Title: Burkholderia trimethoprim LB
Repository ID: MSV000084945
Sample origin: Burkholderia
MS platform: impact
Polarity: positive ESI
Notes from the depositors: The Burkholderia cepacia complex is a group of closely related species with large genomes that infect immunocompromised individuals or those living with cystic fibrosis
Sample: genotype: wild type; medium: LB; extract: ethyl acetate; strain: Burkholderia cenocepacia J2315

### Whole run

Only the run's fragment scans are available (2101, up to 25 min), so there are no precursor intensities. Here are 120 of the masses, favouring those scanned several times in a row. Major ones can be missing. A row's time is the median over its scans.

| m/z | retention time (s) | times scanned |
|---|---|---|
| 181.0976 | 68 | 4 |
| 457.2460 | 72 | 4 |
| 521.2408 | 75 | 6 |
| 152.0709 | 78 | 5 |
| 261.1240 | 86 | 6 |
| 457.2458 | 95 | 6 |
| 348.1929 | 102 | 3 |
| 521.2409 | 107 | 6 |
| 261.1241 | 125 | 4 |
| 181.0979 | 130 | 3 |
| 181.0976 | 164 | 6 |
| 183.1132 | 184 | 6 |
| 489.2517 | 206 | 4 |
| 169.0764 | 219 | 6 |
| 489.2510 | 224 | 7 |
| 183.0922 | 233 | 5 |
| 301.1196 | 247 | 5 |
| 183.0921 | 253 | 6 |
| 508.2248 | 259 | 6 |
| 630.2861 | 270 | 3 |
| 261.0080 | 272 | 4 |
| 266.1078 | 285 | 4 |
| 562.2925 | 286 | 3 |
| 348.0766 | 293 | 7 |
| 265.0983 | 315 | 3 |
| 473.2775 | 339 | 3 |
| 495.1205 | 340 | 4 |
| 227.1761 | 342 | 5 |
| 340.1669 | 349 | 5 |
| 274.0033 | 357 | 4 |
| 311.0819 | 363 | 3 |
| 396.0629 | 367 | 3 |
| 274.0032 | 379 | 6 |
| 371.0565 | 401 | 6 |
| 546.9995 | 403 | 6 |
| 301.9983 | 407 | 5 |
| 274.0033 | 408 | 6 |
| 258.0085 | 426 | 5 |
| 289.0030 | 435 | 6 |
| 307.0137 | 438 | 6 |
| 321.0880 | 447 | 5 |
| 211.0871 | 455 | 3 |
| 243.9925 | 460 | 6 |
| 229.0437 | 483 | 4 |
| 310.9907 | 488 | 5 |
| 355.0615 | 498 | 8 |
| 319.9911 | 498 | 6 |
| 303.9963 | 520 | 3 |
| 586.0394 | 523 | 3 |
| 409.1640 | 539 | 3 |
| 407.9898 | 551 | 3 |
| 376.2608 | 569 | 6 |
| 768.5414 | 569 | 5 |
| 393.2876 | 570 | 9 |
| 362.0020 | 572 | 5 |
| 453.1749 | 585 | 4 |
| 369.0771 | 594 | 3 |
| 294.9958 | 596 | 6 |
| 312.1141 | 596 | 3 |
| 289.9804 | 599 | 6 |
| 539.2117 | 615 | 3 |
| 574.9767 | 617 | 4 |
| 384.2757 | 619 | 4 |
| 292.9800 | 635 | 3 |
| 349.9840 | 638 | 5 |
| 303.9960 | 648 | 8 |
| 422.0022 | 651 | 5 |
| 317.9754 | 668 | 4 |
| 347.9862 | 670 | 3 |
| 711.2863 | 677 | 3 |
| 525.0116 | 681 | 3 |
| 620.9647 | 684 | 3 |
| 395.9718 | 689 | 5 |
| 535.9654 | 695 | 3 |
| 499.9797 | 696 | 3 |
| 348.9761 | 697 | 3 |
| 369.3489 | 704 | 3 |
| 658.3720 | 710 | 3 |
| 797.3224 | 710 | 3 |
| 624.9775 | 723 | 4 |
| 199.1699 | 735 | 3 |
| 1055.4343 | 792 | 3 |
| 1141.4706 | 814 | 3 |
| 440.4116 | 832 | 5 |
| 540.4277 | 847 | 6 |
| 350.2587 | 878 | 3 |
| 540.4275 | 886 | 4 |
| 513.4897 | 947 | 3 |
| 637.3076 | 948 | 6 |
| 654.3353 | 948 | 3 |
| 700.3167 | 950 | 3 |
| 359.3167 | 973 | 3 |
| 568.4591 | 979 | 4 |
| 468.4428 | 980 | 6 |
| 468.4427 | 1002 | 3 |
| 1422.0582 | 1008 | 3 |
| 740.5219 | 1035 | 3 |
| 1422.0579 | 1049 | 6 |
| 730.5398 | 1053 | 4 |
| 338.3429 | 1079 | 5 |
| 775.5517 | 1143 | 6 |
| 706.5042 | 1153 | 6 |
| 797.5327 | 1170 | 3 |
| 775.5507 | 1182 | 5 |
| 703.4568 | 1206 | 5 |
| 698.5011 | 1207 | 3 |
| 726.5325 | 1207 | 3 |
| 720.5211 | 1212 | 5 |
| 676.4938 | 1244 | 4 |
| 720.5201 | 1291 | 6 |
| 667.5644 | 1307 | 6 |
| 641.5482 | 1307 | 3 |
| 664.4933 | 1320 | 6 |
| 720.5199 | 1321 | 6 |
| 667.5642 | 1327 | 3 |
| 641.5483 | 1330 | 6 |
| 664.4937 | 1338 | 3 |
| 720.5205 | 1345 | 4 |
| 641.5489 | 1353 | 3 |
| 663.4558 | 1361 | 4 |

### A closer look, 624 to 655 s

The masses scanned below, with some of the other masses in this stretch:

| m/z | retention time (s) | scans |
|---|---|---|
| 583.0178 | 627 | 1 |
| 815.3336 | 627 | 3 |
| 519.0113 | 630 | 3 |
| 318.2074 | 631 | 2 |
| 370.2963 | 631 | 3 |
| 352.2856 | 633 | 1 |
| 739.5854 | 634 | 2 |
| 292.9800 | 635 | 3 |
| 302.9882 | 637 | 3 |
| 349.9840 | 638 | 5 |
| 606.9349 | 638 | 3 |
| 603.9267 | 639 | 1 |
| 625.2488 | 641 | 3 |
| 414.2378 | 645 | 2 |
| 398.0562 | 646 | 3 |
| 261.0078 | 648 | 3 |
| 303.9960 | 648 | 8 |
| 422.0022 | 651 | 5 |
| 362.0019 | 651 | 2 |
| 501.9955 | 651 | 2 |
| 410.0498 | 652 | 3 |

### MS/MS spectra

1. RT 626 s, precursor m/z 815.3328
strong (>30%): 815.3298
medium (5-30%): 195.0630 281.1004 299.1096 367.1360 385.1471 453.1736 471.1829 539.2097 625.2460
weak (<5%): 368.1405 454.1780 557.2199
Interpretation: [M+Na]+ of C36H56O19, probably CC(O)CC(=O)OC(C)CC(=O)OC(C)CC(=O)OC(C)CC(=O)OC(C)CC(=O)OC(C)CC(=O)OC(C)CC(=O)OC(C)CC(=O)OC(C)CC(=O)O. (p = 0.79).
Candidates for C36H56O19 [M+Na]+, with the chance of each: CC(O)CC(=O)OC(C)CC(=O)OC(C)CC(=O)OC(C)CC(=O)OC(C)CC(=O)OC(C)CC(=O)OC(C)CC(=O)OC(C)CC(=O)OC(C)CC(=O)O 79%; something else 21%
Peaks: 195.0630 = C8H12NaO4+; 299.1096 = C12H20NaO7+; 367.1360 = C16H24NaO8+; 385.1471 = C16H26NaO9+; 453.1736 = C20H30NaO10+; 471.1829 = C20H32NaO11+; 539.2097 = C24H36NaO12+; 557.2199 = C24H38NaO13+; 625.2460 = C28H42NaO14+; 815.3298 = C36H56NaO19+ (precursor)

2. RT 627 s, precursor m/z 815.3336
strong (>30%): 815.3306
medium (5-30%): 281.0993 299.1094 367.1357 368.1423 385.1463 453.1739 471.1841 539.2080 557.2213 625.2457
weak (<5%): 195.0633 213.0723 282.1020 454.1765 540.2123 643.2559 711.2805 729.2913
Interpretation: [M+Na]+ of C36H56O19, probably CC(O)CC(=O)OC(C)CC(=O)OC(C)CC(=O)OC(C)CC(=O)OC(C)CC(=O)OC(C)CC(=O)OC(C)CC(=O)OC(C)CC(=O)OC(C)CC(=O)O. (p = 0.79).
Candidates for C36H56O19 [M+Na]+, with the chance of each: CC(O)CC(=O)OC(C)CC(=O)OC(C)CC(=O)OC(C)CC(=O)OC(C)CC(=O)OC(C)CC(=O)OC(C)CC(=O)OC(C)CC(=O)OC(C)CC(=O)O 79%; something else 21%
Peaks: 195.0633 = C8H12NaO4+; 213.0723 = C8H14NaO5+; 281.0993 = C12H18NaO6+; 299.1094 = C12H20NaO7+; 367.1357 = C16H24NaO8+; 385.1463 = C16H26NaO9+; 471.1841 = C20H32NaO11+; 539.2080 = C24H36NaO12+; 625.2457 = C28H42NaO14+; 643.2559 = C28H44NaO15+; 729.2913 = C32H50NaO17+ loss of C4H6O2; 815.3306 = C36H56NaO19+ (precursor)

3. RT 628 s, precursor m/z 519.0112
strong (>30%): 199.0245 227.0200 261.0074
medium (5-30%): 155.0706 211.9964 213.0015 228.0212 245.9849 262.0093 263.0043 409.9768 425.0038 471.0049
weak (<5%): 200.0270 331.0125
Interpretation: Mass differences fit CH4S to 471.0049. Low-mass fragments fit 155.0706 C8H11O3+.

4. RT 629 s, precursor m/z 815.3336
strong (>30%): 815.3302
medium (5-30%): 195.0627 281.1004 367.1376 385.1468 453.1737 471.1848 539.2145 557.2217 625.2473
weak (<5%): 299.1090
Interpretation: [M+Na]+ of C36H56O19, probably CC(O)CC(=O)OC(C)CC(=O)OC(C)CC(=O)OC(C)CC(=O)OC(C)CC(=O)OC(C)CC(=O)OC(C)CC(=O)OC(C)CC(=O)OC(C)CC(=O)O. (p = 0.79).
Candidates for C36H56O19 [M+Na]+, with the chance of each: CC(O)CC(=O)OC(C)CC(=O)OC(C)CC(=O)OC(C)CC(=O)OC(C)CC(=O)OC(C)CC(=O)OC(C)CC(=O)OC(C)CC(=O)OC(C)CC(=O)O 79%; something else 21%
Peaks: 195.0627 = C8H12NaO4+; 299.1090 = C12H20NaO7+; 367.1376 = C18H23O8+; 385.1468 = C16H26NaO9+; 815.3302 = C36H56NaO19+ (precursor)

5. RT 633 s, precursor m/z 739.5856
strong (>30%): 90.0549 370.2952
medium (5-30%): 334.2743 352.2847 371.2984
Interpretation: Tentative composition C42H79N2O8+. Another ion of the same compound would help confirm this. (p = 0.88).
Peaks: 90.0549 = C3H8NO2+; 334.2743 = C21H36NO2+; 352.2847 = C21H38NO3+; 370.2952 = C21H40NO4+

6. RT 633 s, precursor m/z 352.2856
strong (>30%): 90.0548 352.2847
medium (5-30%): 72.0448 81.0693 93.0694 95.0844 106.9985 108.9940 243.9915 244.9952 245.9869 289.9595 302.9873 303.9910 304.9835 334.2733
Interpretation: Ion formula C21H38NO3+; adduct and structure open.

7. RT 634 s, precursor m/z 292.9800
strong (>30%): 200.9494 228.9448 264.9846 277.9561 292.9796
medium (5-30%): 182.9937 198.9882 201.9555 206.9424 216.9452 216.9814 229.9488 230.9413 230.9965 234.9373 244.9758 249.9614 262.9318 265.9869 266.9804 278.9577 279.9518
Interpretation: Likely inorganic or metal-containing ion. (p = 0.80)

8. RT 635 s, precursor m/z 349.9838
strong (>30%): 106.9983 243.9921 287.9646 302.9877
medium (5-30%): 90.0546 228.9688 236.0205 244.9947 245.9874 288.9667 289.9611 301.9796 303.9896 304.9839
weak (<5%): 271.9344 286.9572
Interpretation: Mass differences fit CH4S to 301.9796. Low-mass fragments fit 90.0546 C3H8NO2+.

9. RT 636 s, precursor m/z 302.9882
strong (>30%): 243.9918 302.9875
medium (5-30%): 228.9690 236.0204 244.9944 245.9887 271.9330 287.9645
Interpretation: Ranked ion formulas (unconfirmed): C10H5F2N2O5S+ 0.37.

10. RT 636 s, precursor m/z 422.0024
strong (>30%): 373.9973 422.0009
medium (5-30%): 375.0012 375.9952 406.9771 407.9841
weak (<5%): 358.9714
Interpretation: Mass differences fit CH4S to 373.9973. Ranked ion formulas (unconfirmed): C19H14Cl2NO4S+ 0.42; C13H17BrN3O6S+ 0.09.

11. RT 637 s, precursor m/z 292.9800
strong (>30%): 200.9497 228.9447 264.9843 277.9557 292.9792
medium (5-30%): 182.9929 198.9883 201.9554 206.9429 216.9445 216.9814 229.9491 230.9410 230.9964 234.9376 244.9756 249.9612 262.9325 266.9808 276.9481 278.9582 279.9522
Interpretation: Likely inorganic or metal-containing ion. (p = 0.80)

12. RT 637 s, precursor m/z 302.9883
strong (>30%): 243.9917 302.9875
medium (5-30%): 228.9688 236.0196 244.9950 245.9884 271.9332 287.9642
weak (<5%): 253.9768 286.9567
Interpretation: Ranked ion formulas (unconfirmed): C10H5F2N2O5S+ 0.38.

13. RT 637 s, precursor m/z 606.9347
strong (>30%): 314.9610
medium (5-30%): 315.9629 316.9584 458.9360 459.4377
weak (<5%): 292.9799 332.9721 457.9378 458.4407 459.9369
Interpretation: Likely inorganic or metal-containing ion. (p = 0.80)

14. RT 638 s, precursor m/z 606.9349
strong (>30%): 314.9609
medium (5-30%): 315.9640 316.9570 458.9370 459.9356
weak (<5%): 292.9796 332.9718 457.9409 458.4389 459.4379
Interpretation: Likely inorganic or metal-containing ion. (p = 0.80)

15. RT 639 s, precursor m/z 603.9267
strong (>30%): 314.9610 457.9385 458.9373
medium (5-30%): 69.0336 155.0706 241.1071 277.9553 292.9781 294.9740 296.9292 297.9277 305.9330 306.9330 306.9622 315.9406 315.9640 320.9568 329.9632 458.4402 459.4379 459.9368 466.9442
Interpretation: Likely inorganic or metal-containing ion. (p = 0.80)

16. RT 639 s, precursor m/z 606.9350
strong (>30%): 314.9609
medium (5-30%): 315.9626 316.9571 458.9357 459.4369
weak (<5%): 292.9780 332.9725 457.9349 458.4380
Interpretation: Likely inorganic or metal-containing ion. (p = 0.80)

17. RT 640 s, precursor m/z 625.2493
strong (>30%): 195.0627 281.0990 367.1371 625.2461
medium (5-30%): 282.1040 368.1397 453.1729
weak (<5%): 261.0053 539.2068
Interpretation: Tentatively CC1CC(=O)OC(C)CC(=O)OC(C)CC(=O)OC(C)CC(=O)OC(C)CC(=O)OC(C)CC(=O)OC(C)CC(=O)O1 (C28H42O14, [M+Na]+). (p = 0.59). Class: Carboxylic acids and derivatives.
Candidates for C28H42O14 [M+Na]+, with the chance of each: CC1CC(=O)OC(C)CC(=O)OC(C)CC(=O)OC(C)CC(=O)OC(C)CC(=O)OC(C)CC(=O)OC(C)CC(=O)O1 59%; CCC1OC(=O)C(CC)OC(=O)C(CC)OC(=O)C(CC)OC(=O)C(CC)OC(=O)C(CC)OC(=O)C(CC)OC1=O 6%; something else 35%
Peaks: 195.0627 = C8H12NaO4+; 281.0990 = C12H18NaO6+; 367.1371 = C16H24NaO8+; 453.1729 = C20H30NaO10+; 625.2461 = C28H42NaO14+ (precursor)

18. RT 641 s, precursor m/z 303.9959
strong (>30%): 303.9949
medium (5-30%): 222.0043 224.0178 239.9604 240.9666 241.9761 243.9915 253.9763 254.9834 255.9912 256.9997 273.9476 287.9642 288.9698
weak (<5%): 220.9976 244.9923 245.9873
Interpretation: Mass differences fit CH4S to 255.9912. Ranked ion formulas (unconfirmed): C10H10NO6S2+ 0.14.

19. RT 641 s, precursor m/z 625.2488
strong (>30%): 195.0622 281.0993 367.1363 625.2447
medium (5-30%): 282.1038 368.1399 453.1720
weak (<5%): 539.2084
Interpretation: Tentatively CC1CC(=O)OC(C)CC(=O)OC(C)CC(=O)OC(C)CC(=O)OC(C)CC(=O)OC(C)CC(=O)OC(C)CC(=O)O1 (C28H42O14, [M+Na]+). (p = 0.59). Class: Carboxylic acids and derivatives.
Candidates for C28H42O14 [M+Na]+, with the chance of each: CC1CC(=O)OC(C)CC(=O)OC(C)CC(=O)OC(C)CC(=O)OC(C)CC(=O)OC(C)CC(=O)OC(C)CC(=O)O1 59%; CCC1OC(=O)C(CC)OC(=O)C(CC)OC(=O)C(CC)OC(=O)C(CC)OC(=O)C(CC)OC(=O)C(CC)OC1=O 6%; something else 35%
Peaks: 195.0622 = C8H12NaO4+; 281.0993 = C12H18NaO6+; 367.1363 = C16H24NaO8+; 453.1720 = C20H30NaO10+; 539.2084 = C24H36NaO12+ loss of C4H6O2; 625.2447 = C28H42NaO14+ (precursor)

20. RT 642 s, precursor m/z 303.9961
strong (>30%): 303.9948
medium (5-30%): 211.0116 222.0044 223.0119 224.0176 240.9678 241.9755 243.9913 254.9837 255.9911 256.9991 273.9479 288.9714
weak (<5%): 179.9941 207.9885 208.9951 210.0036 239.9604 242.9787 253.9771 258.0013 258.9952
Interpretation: Mass differences fit CH4S to 255.9911. Ranked ion formulas (unconfirmed): C10H10NO6S2+ 0.28.

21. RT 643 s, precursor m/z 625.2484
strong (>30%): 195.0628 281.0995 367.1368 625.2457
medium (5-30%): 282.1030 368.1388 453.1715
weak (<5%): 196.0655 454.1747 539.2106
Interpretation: Tentatively CC1CC(=O)OC(C)CC(=O)OC(C)CC(=O)OC(C)CC(=O)OC(C)CC(=O)OC(C)CC(=O)OC(C)CC(=O)O1 (C28H42O14, [M+Na]+). (p = 0.59). Class: Carboxylic acids and derivatives.
Candidates for C28H42O14 [M+Na]+, with the chance of each: CC1CC(=O)OC(C)CC(=O)OC(C)CC(=O)OC(C)CC(=O)OC(C)CC(=O)OC(C)CC(=O)OC(C)CC(=O)O1 59%; CCC1OC(=O)C(CC)OC(=O)C(CC)OC(=O)C(CC)OC(=O)C(CC)OC(=O)C(CC)OC(=O)C(CC)OC1=O 6%; something else 35%
Peaks: 195.0628 = C8H12NaO4+; 281.0995 = C12H18NaO6+; 367.1368 = C16H24NaO8+; 453.1715 = C20H30NaO10+; 625.2457 = C28H42NaO14+ (precursor)

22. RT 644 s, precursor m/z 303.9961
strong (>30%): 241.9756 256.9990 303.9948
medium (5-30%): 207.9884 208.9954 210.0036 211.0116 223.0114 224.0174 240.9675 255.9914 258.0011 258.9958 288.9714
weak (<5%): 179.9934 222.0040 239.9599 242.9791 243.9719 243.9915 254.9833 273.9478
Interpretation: Mass differences fit CH4S to 255.9914. Ranked ion formulas (unconfirmed): C10H10NO6S2+ 0.21.

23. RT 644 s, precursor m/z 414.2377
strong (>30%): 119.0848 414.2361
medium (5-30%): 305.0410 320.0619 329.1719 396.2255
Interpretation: C21H33N3NaO4+; most likely C21H33N3O4 as [M+Na]+. No structure assigned. Another ion of the same compound would help confirm this. (p = 0.86).
Peaks: 119.0848 = C9H11+; 329.1719 = C18H26NaO4+ loss of C3H7N3; 396.2255 = C21H31N3NaO3+ loss of H2O; 414.2361 = C21H33N3NaO4+ (precursor)

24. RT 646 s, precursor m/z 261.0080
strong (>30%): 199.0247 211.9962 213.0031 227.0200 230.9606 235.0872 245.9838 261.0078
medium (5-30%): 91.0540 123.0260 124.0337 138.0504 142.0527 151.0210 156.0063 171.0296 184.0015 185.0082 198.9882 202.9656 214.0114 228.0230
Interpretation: Tentatively CSC1=C(C)C(=O)C(SC)=C(SC)C1=O (C10H12O2S3, [M+H]+). (p = 0.57).
Candidates for C10H12O2S3 [M+H]+, with the chance of each: CSC1=C(C)C(=O)C(SC)=C(SC)C1=O 57%; CSC1=C(C)C(SC)=C(SC)C(=O)C1=O (in silico) 4%; something else 39%
Peaks: 91.0540 = C7H7+; 123.0260 = C7H7S+; 124.0337 = C7H8S+•; 138.0504 = C8H10S+•; 151.0210 = C8H7OS+; 156.0063 = C7H8S2+•; 171.0296 = C8H11S2+ loss of C2H2O2S; 184.0015 = C8H8OS2+•; 185.0082 = C8H9OS2+ loss of C2H4OS; 198.9882 = C8H7O2S2+ loss of C2H6S; 199.0247 = C9H11OS2+ loss of CH2OS; 202.9656 = C7H7OS3+ loss of C3H6O; 211.9962 = C9H8O2S2+•; 213.0031 = C9H9O2S2+ loss of CH4S; 214.0114 = C9H10O2S2+•; 227.0200 = C10H11O2S2+ loss of H2S; 230.9606 = C8H7O2S3+ loss of C2H6; 245.9838 = C9H10O2S3+•; 261.0078 = C10H13O2S3+ (precursor)

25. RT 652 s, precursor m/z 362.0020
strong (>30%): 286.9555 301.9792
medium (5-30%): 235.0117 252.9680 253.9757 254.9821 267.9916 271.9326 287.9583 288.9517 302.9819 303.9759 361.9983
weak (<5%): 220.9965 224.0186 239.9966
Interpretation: Likely inorganic or metal-containing ion. (p = 0.80)

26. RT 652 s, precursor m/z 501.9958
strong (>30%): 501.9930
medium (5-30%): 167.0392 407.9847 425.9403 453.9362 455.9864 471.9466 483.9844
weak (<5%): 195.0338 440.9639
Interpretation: Likely inorganic or metal-containing ion. (p = 0.65)

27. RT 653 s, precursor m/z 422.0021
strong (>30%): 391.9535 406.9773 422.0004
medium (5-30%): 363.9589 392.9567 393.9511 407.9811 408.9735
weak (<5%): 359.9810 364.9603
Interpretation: Likely inorganic or metal-containing ion. (p = 0.80)

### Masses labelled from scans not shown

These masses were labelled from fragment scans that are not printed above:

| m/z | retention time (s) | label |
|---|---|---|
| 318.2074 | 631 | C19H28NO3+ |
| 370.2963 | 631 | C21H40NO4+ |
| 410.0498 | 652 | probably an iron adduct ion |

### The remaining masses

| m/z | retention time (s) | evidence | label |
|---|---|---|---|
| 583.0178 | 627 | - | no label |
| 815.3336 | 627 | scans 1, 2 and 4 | likely CC(O)CC(=O)OC(C)CC(=O)OC(C)CC(=O)OC(C)CC(=O)OC(C)CC(=O)OC(C)CC(=O)OC(C)CC(=O)OC(C)CC(=O)OC(C)CC(=O)O, C36H56O19 [M+Na]+, usually a lab contaminant |
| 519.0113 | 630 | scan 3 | no label |
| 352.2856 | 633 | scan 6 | probably C21H38NO3+ |
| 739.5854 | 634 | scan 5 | tentatively C42H79N2O8+ |
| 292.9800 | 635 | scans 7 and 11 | probably an inorganic or metal-containing ion |
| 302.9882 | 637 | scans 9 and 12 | no label |
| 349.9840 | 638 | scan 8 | no label |
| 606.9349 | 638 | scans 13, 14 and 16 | probably an inorganic or metal-containing ion |
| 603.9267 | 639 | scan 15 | probably an inorganic or metal-containing ion |
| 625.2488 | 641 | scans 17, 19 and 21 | tentatively CC1CC(=O)OC(C)CC(=O)OC(C)CC(=O)OC(C)CC(=O)OC(C)CC(=O)OC(C)CC(=O)OC(C)CC(=O)O1, C28H42O14 [M+Na]+, usually a lab contaminant |
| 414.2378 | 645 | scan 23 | probably C21H33N3O4 [M+Na]+ |
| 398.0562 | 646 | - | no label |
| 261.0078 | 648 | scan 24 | tentatively CSC1=C(C)C(=O)C(SC)=C(SC)C1=O, C10H12O2S3 [M+H]+ |
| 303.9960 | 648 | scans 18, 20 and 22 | no label |
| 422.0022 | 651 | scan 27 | probably an inorganic or metal-containing ion |
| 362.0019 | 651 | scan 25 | probably an inorganic or metal-containing ion |
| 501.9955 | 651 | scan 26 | probably an inorganic or metal-containing ion |